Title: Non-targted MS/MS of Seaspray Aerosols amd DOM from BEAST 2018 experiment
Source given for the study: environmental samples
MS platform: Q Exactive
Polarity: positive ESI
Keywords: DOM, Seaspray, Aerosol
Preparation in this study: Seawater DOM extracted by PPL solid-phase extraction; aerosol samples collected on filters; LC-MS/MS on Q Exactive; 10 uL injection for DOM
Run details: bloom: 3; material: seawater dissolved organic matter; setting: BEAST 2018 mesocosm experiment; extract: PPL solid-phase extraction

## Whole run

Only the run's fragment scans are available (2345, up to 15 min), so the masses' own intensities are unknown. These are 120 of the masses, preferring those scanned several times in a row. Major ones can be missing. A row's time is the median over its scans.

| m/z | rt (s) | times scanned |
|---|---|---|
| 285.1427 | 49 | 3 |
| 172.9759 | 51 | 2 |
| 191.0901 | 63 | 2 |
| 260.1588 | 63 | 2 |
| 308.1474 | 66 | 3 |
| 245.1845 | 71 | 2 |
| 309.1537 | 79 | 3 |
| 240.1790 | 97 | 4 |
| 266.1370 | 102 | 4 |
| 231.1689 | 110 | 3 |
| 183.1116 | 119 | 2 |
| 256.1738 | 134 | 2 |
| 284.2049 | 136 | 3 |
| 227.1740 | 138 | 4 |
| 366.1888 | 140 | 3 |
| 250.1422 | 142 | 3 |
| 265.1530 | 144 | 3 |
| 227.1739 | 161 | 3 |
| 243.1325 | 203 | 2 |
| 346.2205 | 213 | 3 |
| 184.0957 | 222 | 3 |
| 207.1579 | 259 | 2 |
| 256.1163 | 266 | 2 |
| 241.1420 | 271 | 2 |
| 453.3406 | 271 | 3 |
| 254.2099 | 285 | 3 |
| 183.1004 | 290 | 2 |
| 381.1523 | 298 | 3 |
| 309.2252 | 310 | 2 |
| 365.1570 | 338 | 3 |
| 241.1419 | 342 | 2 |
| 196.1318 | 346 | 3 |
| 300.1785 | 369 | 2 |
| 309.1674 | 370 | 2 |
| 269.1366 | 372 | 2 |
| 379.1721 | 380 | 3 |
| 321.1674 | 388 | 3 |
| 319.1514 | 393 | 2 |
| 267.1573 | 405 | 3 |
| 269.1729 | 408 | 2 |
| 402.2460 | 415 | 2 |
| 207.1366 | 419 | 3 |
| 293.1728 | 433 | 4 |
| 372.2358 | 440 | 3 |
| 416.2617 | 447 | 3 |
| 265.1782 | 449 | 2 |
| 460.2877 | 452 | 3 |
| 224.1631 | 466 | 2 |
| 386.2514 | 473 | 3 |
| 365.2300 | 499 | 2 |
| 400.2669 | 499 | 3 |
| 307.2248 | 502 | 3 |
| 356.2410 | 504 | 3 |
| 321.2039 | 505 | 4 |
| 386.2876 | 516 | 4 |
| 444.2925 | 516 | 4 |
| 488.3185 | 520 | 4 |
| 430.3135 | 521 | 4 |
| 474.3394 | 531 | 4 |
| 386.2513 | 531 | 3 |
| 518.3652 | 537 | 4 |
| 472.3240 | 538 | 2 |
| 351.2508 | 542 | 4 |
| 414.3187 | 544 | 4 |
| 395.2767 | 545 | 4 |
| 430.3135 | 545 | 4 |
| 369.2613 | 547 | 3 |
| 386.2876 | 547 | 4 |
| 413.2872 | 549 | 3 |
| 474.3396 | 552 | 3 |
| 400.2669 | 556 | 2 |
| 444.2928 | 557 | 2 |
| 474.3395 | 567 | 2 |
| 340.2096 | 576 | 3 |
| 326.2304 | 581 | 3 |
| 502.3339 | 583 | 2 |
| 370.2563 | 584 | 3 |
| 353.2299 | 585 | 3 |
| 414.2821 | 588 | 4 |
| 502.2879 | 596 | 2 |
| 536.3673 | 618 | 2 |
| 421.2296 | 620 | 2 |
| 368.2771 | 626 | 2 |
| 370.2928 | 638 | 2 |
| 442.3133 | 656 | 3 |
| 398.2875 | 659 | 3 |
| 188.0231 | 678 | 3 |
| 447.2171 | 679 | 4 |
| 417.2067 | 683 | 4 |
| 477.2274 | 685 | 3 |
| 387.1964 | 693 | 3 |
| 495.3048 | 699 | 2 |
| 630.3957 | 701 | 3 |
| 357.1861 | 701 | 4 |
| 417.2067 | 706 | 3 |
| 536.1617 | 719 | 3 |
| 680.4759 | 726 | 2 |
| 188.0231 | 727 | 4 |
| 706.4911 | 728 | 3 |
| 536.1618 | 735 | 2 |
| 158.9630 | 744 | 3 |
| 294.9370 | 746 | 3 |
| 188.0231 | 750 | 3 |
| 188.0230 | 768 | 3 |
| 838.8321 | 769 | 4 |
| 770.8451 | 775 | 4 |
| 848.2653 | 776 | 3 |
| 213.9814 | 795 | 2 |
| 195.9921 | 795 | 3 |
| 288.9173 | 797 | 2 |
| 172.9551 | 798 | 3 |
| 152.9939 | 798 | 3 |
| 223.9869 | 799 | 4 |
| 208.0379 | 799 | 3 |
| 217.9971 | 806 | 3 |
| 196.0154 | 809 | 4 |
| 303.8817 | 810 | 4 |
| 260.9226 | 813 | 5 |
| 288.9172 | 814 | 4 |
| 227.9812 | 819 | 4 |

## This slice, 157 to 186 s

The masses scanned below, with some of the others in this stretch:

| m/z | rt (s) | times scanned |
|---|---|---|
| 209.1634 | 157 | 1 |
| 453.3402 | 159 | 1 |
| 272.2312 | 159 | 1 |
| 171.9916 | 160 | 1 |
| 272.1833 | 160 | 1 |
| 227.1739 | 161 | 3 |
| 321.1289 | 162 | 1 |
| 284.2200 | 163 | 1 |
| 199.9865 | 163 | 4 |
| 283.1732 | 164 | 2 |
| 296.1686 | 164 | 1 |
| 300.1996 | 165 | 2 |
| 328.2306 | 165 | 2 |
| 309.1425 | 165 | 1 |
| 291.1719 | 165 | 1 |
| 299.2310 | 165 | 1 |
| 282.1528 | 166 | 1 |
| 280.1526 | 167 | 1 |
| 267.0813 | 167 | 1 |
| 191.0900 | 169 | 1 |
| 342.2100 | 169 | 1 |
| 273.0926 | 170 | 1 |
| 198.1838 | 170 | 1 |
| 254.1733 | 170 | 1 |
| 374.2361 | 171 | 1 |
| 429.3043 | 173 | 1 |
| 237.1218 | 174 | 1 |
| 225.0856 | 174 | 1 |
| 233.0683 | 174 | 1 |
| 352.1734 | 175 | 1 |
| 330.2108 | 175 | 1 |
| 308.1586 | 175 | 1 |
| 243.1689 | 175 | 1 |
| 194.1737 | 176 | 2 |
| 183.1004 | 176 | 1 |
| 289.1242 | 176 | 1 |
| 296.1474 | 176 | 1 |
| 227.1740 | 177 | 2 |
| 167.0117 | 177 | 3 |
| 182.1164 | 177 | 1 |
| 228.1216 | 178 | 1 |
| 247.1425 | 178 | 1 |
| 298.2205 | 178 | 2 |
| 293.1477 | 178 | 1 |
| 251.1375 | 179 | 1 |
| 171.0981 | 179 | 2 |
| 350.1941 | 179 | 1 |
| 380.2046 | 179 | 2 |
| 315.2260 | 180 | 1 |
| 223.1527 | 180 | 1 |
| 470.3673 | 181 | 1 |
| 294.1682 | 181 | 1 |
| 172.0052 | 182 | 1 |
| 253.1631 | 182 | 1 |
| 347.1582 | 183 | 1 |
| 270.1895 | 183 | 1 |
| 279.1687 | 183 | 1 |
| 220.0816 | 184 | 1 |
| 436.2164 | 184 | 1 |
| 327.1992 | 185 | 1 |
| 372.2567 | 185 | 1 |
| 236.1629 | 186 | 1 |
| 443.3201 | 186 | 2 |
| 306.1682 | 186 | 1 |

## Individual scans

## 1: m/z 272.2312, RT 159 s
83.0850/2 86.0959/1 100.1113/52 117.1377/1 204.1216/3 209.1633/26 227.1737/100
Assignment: Ranked ion formulas (unconfirmed): C14H30N3O2+ 0.81. If right, neutral C14H29N3O2, [M+H]+. Assuming C14H30N3O2+: fragments: 227.1737 C12H23N2O2+, 209.1633 C12H21N2O+, 100.1113 C6H14N+. Mass differences fit C2H7N to 227.1737.

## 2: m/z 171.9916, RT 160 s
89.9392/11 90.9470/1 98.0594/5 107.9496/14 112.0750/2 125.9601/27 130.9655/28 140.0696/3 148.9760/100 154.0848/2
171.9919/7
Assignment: Likely inorganic or metal-containing ion.

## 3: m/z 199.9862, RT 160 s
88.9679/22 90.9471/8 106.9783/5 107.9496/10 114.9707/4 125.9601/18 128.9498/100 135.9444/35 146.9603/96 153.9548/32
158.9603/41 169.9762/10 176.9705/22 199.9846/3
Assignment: Likely inorganic or metal-containing ion.

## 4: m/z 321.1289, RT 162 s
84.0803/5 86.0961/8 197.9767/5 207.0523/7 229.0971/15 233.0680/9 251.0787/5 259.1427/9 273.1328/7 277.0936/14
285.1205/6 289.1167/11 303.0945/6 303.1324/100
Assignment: By mass alone: 86.0961 C5H12N+, 84.0803 C5H10N+.

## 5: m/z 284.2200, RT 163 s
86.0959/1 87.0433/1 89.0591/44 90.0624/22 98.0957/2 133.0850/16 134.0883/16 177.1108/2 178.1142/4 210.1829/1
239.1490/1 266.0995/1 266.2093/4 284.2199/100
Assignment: Best ion formula, uncertain: C16H30NO3+. The call may need more than this one scan.
Fragment ions: m/z 266.2093 C16H28NO2+ (H2O lost) | m/z 284.2199 C16H30NO3+ (precursor)

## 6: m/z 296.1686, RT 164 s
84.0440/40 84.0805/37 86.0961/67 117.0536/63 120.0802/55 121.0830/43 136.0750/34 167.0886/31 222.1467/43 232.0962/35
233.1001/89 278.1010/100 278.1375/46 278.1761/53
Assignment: Composition C12H26NO7+; not identified further. A better scan would help confirm this.

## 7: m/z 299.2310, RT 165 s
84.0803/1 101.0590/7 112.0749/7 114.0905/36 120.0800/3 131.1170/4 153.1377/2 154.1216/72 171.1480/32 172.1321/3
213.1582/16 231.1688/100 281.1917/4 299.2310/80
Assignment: Likely formula C16H30N2O3 ([M+H]+, ion C16H31N2O3+).
Fragment ions: m/z 101.0590 C5H9O2+ | m/z 112.0749 C6H10NO+ | m/z 114.0905 C6H12NO+ | m/z 154.1216 C9H16NO+ | m/z 171.1480 C9H19N2O+ | m/z 213.1582 C11H21N2O2+ (C5H10O lost) | m/z 231.1688 C11H23N2O3+ (C5H8 lost) | m/z 299.2310 C16H31N2O3+ (precursor)

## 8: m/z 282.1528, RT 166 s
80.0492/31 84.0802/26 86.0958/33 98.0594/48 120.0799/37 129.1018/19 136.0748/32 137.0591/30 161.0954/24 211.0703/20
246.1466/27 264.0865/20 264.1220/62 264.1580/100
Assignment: Best ion formula, uncertain: C11H24NO7+. The call may need more than this one scan.
Fragment ions: m/z 137.0591 C8H9O2+

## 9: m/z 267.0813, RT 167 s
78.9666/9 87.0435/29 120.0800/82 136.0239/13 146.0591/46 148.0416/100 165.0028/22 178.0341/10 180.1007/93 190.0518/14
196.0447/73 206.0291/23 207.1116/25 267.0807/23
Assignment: No annotation.

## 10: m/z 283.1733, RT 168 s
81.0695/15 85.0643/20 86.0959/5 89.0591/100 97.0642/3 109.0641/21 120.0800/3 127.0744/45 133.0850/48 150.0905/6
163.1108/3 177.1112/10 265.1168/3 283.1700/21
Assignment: [M+H]+ of C12H26O7, probably Hexaethylene glycol, OCCOCCOCCOCCOCCOCCO.
Structure candidates for C12H26O7 [M+H]+, most likely first: Hexaethylene glycol, OCCOCCOCCOCCOCCOCCO: 0.79 | none of these: 0.21
Fragment ions: m/z 81.0695 C6H9+ | m/z 85.0643 C5H9O+ | m/z 89.0591 C4H9O2+ from *CCOCCO | m/z 109.0641 C7H9O+ | m/z 127.0744 C7H11O2+ | m/z 133.0850 C6H13O3+ from *CCOCCOCCO | m/z 177.1112 C8H17O4+ from *CCOCCOCCOCCO | m/z 283.1700 C12H27O7+ (precursor)

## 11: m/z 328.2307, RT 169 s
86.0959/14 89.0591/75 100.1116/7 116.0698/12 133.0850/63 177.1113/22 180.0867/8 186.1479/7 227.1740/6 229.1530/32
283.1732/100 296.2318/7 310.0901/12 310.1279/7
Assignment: [M+NH4]+ of C14H30O7; best candidate, uncertain: CCOCCOCCOCCOCCOCCOCCO. Class: Organooxygen compounds.
Structure candidates for C14H30O7 [M+NH4]+, most likely first: CCOCCOCCOCCOCCOCCOCCO: 0.57 | none of these: 0.43
Fragment ions: m/z 89.0591 C4H9O2+ | m/z 133.0850 C6H13O3+ | m/z 177.1113 C8H17O4+ | m/z 283.1732 C12H27O7+ (C2H7N lost)

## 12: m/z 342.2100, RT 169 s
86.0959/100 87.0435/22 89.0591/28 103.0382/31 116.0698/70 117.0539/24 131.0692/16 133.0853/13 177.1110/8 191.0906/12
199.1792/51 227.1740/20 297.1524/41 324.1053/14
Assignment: Best ion formula, uncertain: C14H32NO8+.
Fragment ions: m/z 87.0435 C4H7O2+ | m/z 89.0591 C4H9O2+ | m/z 103.0382 C4H7O3+ | m/z 117.0539 C5H9O3+ | m/z 131.0692 C6H11O3+ | m/z 133.0853 C6H13O3+ | m/z 177.1110 C8H17O4+ | m/z 297.1524 C12H25O8+ (C2H7N lost)

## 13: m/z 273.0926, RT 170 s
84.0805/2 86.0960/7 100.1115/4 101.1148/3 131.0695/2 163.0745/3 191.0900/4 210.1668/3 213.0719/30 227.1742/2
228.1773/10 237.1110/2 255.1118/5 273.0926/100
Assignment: Mass differences fit C2H4O2 to 213.0719. By mass alone: 131.0695 C6H11O3+.

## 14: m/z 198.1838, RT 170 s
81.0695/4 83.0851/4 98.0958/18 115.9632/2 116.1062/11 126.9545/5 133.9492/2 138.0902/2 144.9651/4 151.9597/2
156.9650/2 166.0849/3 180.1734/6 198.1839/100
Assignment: Likely formula C12H23NO ([M+H]+, ion C12H24NO+).
Structure candidates for C12H23NO [M+H]+, most likely first: 2-(cyclohexylamino)cyclohexan-1-ol, OC1CCCCC1NC1CCCCC1: 0.18 | none of these: 0.82
Fragment ions: m/z 81.0695 C6H9+ | m/z 83.0851 C6H11+ | m/z 98.0958 C6H12N+ | m/z 116.1062 C6H14NO+ (C6H10 lost) | m/z 180.1734 C12H22N+ (H2O lost) | m/z 198.1839 C12H24NO+ (precursor)

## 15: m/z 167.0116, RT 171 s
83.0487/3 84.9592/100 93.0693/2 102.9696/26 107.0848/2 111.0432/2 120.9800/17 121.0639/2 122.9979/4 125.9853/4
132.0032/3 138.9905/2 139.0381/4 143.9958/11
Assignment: Likely inorganic or metal-containing ion.

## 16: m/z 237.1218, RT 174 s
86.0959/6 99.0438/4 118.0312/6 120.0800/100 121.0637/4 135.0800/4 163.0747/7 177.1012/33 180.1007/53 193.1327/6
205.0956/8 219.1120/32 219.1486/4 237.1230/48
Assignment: Likely methyl (2S)-2-[(2-aminoacetyl)amino]-3-phenylpropanoate, COC(=O)C(Cc1ccccc1)NC(=O)CN or a close isomer (C12H16N2O3, [M+H]+). Class: Carboxylic acids and derivatives.
Fragment ions: m/z 86.0959 C5H12N+ | m/z 120.0800 C8H10N+ | m/z 121.0637 C8H9O+ | m/z 163.0747 C10H11O2+ (C2H6N2O lost) | m/z 177.1012 C10H13N2O+ (C2H4O2 lost) | m/z 180.1007 C10H14NO2+ (C2H3NO lost) | m/z 193.1327 C11H17N2O+ (CO2 lost) | m/z 205.0956 C11H13N2O2+ (CH4O lost) | m/z 219.1120 C12H15N2O2+ (H2O lost) | m/z 237.1230 C12H17N2O3+ (precursor)

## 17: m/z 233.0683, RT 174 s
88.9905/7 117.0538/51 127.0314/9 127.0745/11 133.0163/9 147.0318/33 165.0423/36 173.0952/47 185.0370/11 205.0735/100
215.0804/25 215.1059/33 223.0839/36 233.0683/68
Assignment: Probably not a sample metabolite as such: calcium adduct ion, CaC8H17O5+.

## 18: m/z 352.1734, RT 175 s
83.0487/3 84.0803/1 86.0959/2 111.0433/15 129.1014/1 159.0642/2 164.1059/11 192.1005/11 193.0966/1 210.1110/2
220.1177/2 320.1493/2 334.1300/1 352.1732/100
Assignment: Best ion formula, uncertain: C18H26NO6+.
Fragment ions: m/z 83.0487 C5H7O+ | m/z 84.0803 C5H10N+ | m/z 86.0959 C5H12N+ | m/z 111.0433 C6H7O2+ | m/z 159.0642 C7H11O4+ | m/z 164.1059 C10H14NO+ | m/z 192.1005 C11H14NO2+ | m/z 210.1110 C11H16NO3+ | m/z 352.1732 C18H26NO6+ (precursor)

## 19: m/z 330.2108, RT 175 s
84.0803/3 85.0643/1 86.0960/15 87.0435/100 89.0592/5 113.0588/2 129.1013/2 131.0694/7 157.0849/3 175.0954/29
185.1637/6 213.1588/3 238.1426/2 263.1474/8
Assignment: Best ion formula, uncertain: C13H32NO8+. This ion alone may not settle the call.
Fragment ions: m/z 86.0960 C5H12N+ | m/z 87.0435 C4H7O2+ | m/z 89.0592 C4H9O2+ | m/z 131.0694 C6H11O3+ | m/z 175.0954 C8H15O4+ | m/z 263.1474 C12H23O6+

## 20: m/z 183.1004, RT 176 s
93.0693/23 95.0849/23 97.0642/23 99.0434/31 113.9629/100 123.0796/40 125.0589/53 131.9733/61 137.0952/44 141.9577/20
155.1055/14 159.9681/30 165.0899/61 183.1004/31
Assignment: Likely formula C10H14O3 ([M+H]+, ion C10H15O3+).
Fragment ions: m/z 93.0693 C7H9+ (C3H6O3 lost) | m/z 95.0849 C7H11+ (C3H4O3 lost) | m/z 97.0642 C6H9O+ (C4H6O2 lost) | m/z 99.0434 C5H7O2+ (C5H8O lost) | m/z 123.0796 C8H11O+ (C2H4O2 lost) | m/z 125.0589 C7H9O2+ (C3H6O lost) | m/z 137.0952 C9H13O+ (CH2O2 lost) | m/z 155.1055 C9H15O2+ (CO lost) | m/z 165.0899 C10H13O2+ (H2O lost) | m/z 183.1004 C10H15O3+ (precursor)

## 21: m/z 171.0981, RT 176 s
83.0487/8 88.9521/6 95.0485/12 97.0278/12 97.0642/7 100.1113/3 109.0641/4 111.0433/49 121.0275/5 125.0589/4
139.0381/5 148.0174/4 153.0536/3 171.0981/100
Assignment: By mass alone: 125.0589 C7H9O2+, 111.0433 C6H7O2+, 97.0642 C6H9O+, 97.0278 C5H5O2+, 95.0485 C6H7O+.

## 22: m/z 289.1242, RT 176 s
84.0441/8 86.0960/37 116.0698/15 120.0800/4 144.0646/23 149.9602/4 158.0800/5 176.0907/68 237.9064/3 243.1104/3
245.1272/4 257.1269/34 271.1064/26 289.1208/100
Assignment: By mass alone: 158.0800 C7H12NO3+, 86.0960 C5H12N+, 84.0441 C4H6NO+. Commonly read as 86.0960 (leucine or isoleucine immonium), though other structures fit.

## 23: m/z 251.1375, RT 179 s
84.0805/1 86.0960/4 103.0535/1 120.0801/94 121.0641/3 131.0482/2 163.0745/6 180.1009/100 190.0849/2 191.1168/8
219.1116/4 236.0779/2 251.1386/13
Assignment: Tentatively COC(=O)C(Cc1ccccc1)NC(=O)C(C)N or a related isomer (C13H18N2O3, [M+H]+). Class: Carboxylic acids and derivatives.
Fragment ions: m/z 86.0960 C5H12N+ | m/z 120.0801 C8H10N+ | m/z 163.0745 C10H11O2+ (C3H8N2O lost) | m/z 180.1009 C10H14NO2+ (C3H5NO lost) | m/z 191.1168 C11H15N2O+ (C2H4O2 lost) | m/z 251.1386 C13H19N2O3+ (precursor)

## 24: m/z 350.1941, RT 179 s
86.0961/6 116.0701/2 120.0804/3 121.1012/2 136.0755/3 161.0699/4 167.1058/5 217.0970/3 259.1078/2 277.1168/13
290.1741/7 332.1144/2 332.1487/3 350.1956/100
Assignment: Mass differences fit C2H4O2 to 290.1741. By mass alone: 167.1058 C10H15O2+, 120.0804 C8H10N+, 116.0701 C5H10NO2+, 86.0961 C5H12N+. Commonly read as 120.0804 (phenylalanine immonium), 86.0961 (leucine or isoleucine immonium), though other structures fit.

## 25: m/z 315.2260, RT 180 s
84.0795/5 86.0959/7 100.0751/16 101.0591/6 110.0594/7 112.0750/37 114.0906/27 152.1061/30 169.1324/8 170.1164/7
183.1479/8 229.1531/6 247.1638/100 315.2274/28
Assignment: Ranked ion formulas (unconfirmed): C16H31N2O4+ 0.48. Mass differences fit C5H8 to 247.1638. By mass alone: 170.1164 C9H16NO2+, 169.1324 C9H17N2O+, 152.1061 C9H14NO+, 114.0906 C6H12NO+, 112.0750 C6H10NO+, 110.0594 C6H8NO+, 101.0591 C5H9O2+, 100.0751 C5H10NO+, 86.0959 C5H12N+.

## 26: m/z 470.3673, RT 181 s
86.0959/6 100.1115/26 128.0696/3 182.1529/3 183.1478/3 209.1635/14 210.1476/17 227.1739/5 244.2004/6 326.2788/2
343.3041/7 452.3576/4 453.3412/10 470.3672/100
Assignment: Likely formula C24H47N5O4 ([M+H]+, ion C24H48N5O4+).
Fragment ions: m/z 86.0959 C5H12N+ | m/z 100.1115 C6H14N+ | m/z 128.0696 C6H10NO2+ | m/z 182.1529 C11H20NO+ | m/z 183.1478 C10H19N2O+ | m/z 209.1635 C12H21N2O+ | m/z 210.1476 C12H20NO2+ | m/z 227.1739 C12H23N2O2+ | m/z 244.2004 C12H26N3O2+ | m/z 326.2788 C18H36N3O2+ | m/z 343.3041 C18H39N4O2+ | m/z 452.3576 C24H46N5O3+ (H2O lost) | m/z 453.3412 C24H45N4O4+ (NH3 lost) | m/z 470.3672 C24H48N5O4+ (precursor)

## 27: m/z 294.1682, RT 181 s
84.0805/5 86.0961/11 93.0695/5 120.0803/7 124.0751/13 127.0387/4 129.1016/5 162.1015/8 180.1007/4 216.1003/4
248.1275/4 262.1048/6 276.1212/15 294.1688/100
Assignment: Best ion formula, uncertain: C16H24NO4+.
Fragment ions: m/z 84.0805 C5H10N+ | m/z 86.0961 C5H12N+ | m/z 93.0695 C7H9+ | m/z 120.0803 C8H10N+ | m/z 124.0751 C7H10NO+ | m/z 127.0387 C6H7O3+ | m/z 180.1007 C10H14NO2+ | m/z 216.1003 C13H14NO2+ | m/z 248.1275 C14H18NO3+ (C2H6O lost) | m/z 294.1688 C16H24NO4+ (precursor)

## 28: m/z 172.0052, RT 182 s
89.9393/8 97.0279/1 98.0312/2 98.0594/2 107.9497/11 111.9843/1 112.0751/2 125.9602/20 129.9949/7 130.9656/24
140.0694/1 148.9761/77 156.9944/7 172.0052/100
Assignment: Likely inorganic or metal-containing ion. A better scan would help confirm this.

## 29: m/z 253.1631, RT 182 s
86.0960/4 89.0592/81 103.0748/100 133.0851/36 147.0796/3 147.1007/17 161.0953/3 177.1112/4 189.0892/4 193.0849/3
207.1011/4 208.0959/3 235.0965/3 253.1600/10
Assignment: Tentatively 2,5,8,11,14-Pentaoxahexadecan-16-ol, COCCOCCOCCOCCOCCO or a related isomer (C11H24O6, [M+H]+). Class: Organooxygen compounds.
Structure candidates for C11H24O6 [M+H]+, most likely first: 2,5,8,11,14-Pentaoxahexadecan-16-ol, COCCOCCOCCOCCOCCO: 0.21 | none of these: 0.79
Fragment ions: m/z 89.0592 C4H9O2+ | m/z 103.0748 C5H11O2+ | m/z 133.0851 C6H13O3+ | m/z 147.1007 C7H15O3+ | m/z 177.1112 C8H17O4+ (C3H8O2 lost) | m/z 253.1600 C11H25O6+ (precursor)

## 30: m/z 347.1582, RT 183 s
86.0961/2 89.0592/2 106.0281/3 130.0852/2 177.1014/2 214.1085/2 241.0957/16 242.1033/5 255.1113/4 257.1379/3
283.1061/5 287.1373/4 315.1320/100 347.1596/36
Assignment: Tentatively COc1cc(-c2nc3c(n2O)C(=O)CC(C)(C)C3)cc(OC)c1OC or a related isomer (C18H22N2O5, [M+H]+).
Fragment ions: m/z 241.0957 C14H13N2O2+ | m/z 255.1113 C15H15N2O2+ (C3H8O3 lost) | m/z 283.1061 C16H15N2O3+ | m/z 315.1320 C17H19N2O4+ (CH4O lost) | m/z 347.1596 C18H23N2O5+ (precursor)

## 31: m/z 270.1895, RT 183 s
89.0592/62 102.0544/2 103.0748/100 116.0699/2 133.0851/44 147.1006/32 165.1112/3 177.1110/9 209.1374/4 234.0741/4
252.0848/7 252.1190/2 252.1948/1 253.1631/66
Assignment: Elutes with scan 29, and together they fit one molecule, C11H24O6, as [M+H]+ there and [M+NH4]+ here. 2,5,8,11,14-Pentaoxahexadecan-16-ol, COCCOCCOCCOCCOCCO; C11H24O6, [M+NH4]+. No standard was run. Class: Organooxygen compounds.
Structure candidates for C11H24O6 [M+NH4]+, most likely first: 2,5,8,11,14-Pentaoxahexadecan-16-ol, COCCOCCOCCOCCOCCO: 0.95 | none of these: 0.05
Fragment ions: m/z 89.0592 C4H9O2+ | m/z 103.0748 C5H11O2+ from *CCOCCOC | m/z 133.0851 C6H13O3+ | m/z 147.1006 C7H15O3+ from *CCOCCOCCOC | m/z 177.1110 C8H17O4+ | m/z 253.1631 C11H25O6+ (NH3 lost)

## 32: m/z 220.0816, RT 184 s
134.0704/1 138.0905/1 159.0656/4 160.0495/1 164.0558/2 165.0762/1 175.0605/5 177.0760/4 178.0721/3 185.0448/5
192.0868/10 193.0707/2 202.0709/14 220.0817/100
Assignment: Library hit: CCC(=O)c1cnc2[nH]c(N)nc(=O)c2n1; C9H9N5O2; [M+H]+. Isomers are not excluded.
Fragment ions: m/z 134.0704 C7H8N3+ (C2H2N2O2 lost) | m/z 159.0656 C8H7N4+ (CH3NO2 lost) | m/z 160.0495 C8H6N3O+ (CH4N2O lost) | m/z 164.0558 C6H6N5O+ from *c1cnc2[nH]c(N)nc(=O)c2n1 | m/z 165.0762 C7H9N4O+ (C2HNO lost) | m/z 175.0605 C8H7N4O+ (CH3NO lost) | m/z 177.0760 C8H9N4O+ (HNCO lost) | m/z 178.0721 C7H8N5O+ (C2H2O lost) | m/z 185.0448 C9H5N4O+ (H2O + NH3 lost) | m/z 192.0868 C8H10N5O+ (CO lost) | m/z 193.0707 C8H9N4O2+ (HCN lost) | m/z 202.0709 C9H8N5O+ (H2O lost) | m/z 220.0817 C9H10N5O2+ (precursor)

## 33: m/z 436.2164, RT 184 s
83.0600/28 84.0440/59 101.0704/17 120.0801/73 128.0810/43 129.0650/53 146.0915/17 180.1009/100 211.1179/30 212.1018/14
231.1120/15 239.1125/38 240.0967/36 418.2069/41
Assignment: Likely formula C20H29N5O6 ([M+H]+, ion C20H30N5O6+). Class: Polypeptides.
Structure candidates for C20H29N5O6 [M+H]+, most likely first: COC(=O)C(Cc1ccccc1)NC(=O)C(CCC(N)=O)NC(=O)C(N)CCC(N)=O (in silico): 0.10 | none of these: 0.90
Fragment ions: m/z 83.0600 C4H7N2+ | m/z 84.0440 C4H6NO+ | m/z 101.0704 C4H9N2O+ | m/z 120.0801 C8H10N+ | m/z 128.0810 C5H10N3O+ | m/z 129.0650 C5H9N2O2+ | m/z 146.0915 C5H12N3O2+ | m/z 180.1009 C10H14NO2+ | m/z 211.1179 C9H15N4O2+ | m/z 212.1018 C9H14N3O3+ | m/z 231.1120 C13H15N2O2+ | m/z 239.1125 C10H15N4O3+ | m/z 240.0967 C10H14N3O4+ | m/z 418.2069 C20H28N5O5+ (H2O lost)

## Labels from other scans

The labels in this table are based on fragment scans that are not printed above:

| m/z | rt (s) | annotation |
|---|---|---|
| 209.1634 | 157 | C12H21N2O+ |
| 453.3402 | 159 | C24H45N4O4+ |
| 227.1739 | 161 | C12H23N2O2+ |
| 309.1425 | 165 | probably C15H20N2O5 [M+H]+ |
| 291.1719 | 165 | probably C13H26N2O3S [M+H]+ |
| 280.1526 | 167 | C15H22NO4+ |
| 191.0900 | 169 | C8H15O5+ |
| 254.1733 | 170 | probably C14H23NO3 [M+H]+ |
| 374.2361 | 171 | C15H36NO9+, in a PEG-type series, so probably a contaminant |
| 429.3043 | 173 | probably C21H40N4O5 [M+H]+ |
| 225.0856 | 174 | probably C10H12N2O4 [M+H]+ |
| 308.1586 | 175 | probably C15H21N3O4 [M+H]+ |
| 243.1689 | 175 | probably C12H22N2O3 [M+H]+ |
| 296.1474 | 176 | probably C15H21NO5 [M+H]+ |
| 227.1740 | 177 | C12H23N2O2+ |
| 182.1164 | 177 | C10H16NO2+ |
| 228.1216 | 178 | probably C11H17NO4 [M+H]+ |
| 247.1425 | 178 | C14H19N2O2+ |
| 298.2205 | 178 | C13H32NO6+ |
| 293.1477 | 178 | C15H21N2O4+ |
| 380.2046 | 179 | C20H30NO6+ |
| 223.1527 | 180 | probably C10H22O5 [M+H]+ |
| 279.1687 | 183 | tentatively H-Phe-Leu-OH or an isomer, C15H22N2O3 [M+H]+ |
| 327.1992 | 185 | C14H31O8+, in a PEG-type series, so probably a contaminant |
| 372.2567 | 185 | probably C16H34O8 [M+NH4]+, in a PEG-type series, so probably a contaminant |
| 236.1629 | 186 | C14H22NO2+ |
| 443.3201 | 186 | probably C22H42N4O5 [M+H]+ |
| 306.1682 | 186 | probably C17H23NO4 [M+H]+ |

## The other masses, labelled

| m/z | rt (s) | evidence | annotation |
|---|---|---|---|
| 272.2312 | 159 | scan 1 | unknown |
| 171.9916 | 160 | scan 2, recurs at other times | probably an inorganic or metal-containing ion (perhaps background, or a peak's tail) |
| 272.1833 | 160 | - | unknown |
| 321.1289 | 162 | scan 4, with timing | probably [M+K]+ of the molecule that gives 283.1732 (likely Hexaethylene glycol), usually a lab contaminant |
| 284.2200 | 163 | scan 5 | tentatively C16H30NO3+ |
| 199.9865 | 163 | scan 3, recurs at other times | probably an inorganic or metal-containing ion (perhaps background, or a peak's tail) |
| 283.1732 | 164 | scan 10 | likely Hexaethylene glycol, C12H26O7 [M+H]+, usually a lab contaminant |
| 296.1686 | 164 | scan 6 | probably C12H26NO7+ |
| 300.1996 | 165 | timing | probably [M+NH4]+ of the molecule that gives 283.1732 (likely Hexaethylene glycol), usually a lab contaminant |
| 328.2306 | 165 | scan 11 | tentatively CCOCCOCCOCCOCCOCCOCCO, C14H30O7 [M+NH4]+, usually a lab contaminant |
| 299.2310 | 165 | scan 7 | probably C16H30N2O3 [M+H]+ |
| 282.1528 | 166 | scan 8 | tentatively C11H24NO7+ |
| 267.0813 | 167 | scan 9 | unknown |
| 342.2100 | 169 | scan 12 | tentatively C14H32NO8+ |
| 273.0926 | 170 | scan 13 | unknown |
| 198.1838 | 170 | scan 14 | probably C12H23NO [M+H]+ |
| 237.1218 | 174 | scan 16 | likely methyl (2S)-2-[(2-aminoacetyl)amino]-3-phenylpropanoate or an isomer, C12H16N2O3 [M+H]+ |
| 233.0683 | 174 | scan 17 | probably a calcium adduct ion |
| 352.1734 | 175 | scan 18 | tentatively C18H26NO6+ |
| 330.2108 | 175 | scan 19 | tentatively C13H32NO8+, in a PEG-type series, so probably a contaminant |
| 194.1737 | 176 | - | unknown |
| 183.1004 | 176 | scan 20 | probably C10H14O3 [M+H]+ |
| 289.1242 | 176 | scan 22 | unknown |
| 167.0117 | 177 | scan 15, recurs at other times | probably an inorganic or metal-containing ion (perhaps background, or a peak's tail) |
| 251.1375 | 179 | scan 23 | tentatively COC(=O)C(Cc1ccccc1)NC(=O)C(C)N or an isomer, C13H18N2O3 [M+H]+ |
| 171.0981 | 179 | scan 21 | unknown |
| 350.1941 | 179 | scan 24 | unknown |
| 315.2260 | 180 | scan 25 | unknown |
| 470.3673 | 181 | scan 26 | probably C24H47N5O4 [M+H]+ |
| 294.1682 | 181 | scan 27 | tentatively C16H24NO4+ |
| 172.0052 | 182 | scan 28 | probably an inorganic or metal-containing ion |
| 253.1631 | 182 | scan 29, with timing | probably [M+H]+ of the molecule that gives 270.1895 (2,5,8,11,14-Pentaoxahexadecan-16-ol), usually a lab contaminant |
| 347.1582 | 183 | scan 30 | tentatively COc1cc(-c2nc3c(n2O)C(=O)CC(C)(C)C3)cc(OC)c1OC or an isomer, C18H22N2O5 [M+H]+ |
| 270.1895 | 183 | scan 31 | 2,5,8,11,14-Pentaoxahexadecan-16-ol, C11H24O6 [M+NH4]+, usually a lab contaminant |
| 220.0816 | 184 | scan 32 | putatively CCC(=O)c1cnc2[nH]c(N)nc(=O)c2n1, C9H9N5O2 [M+H]+ |
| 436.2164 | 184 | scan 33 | probably C20H29N5O6 [M+H]+ |

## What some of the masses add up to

- At 164 s, 3 masses probably come from one molecule, likely Hexaethylene glycol (C12H26O7), usually a lab contaminant: 283.1732 [M+H]+, 300.1996 [M+NH4]+ and 321.1289 [M+K]+.
- At 183 s, 2 masses probably come from one molecule, 2,5,8,11,14-Pentaoxahexadecan-16-ol (C11H24O6), usually a lab contaminant: 270.1895 [M+NH4]+ and 253.1631 [M+H]+.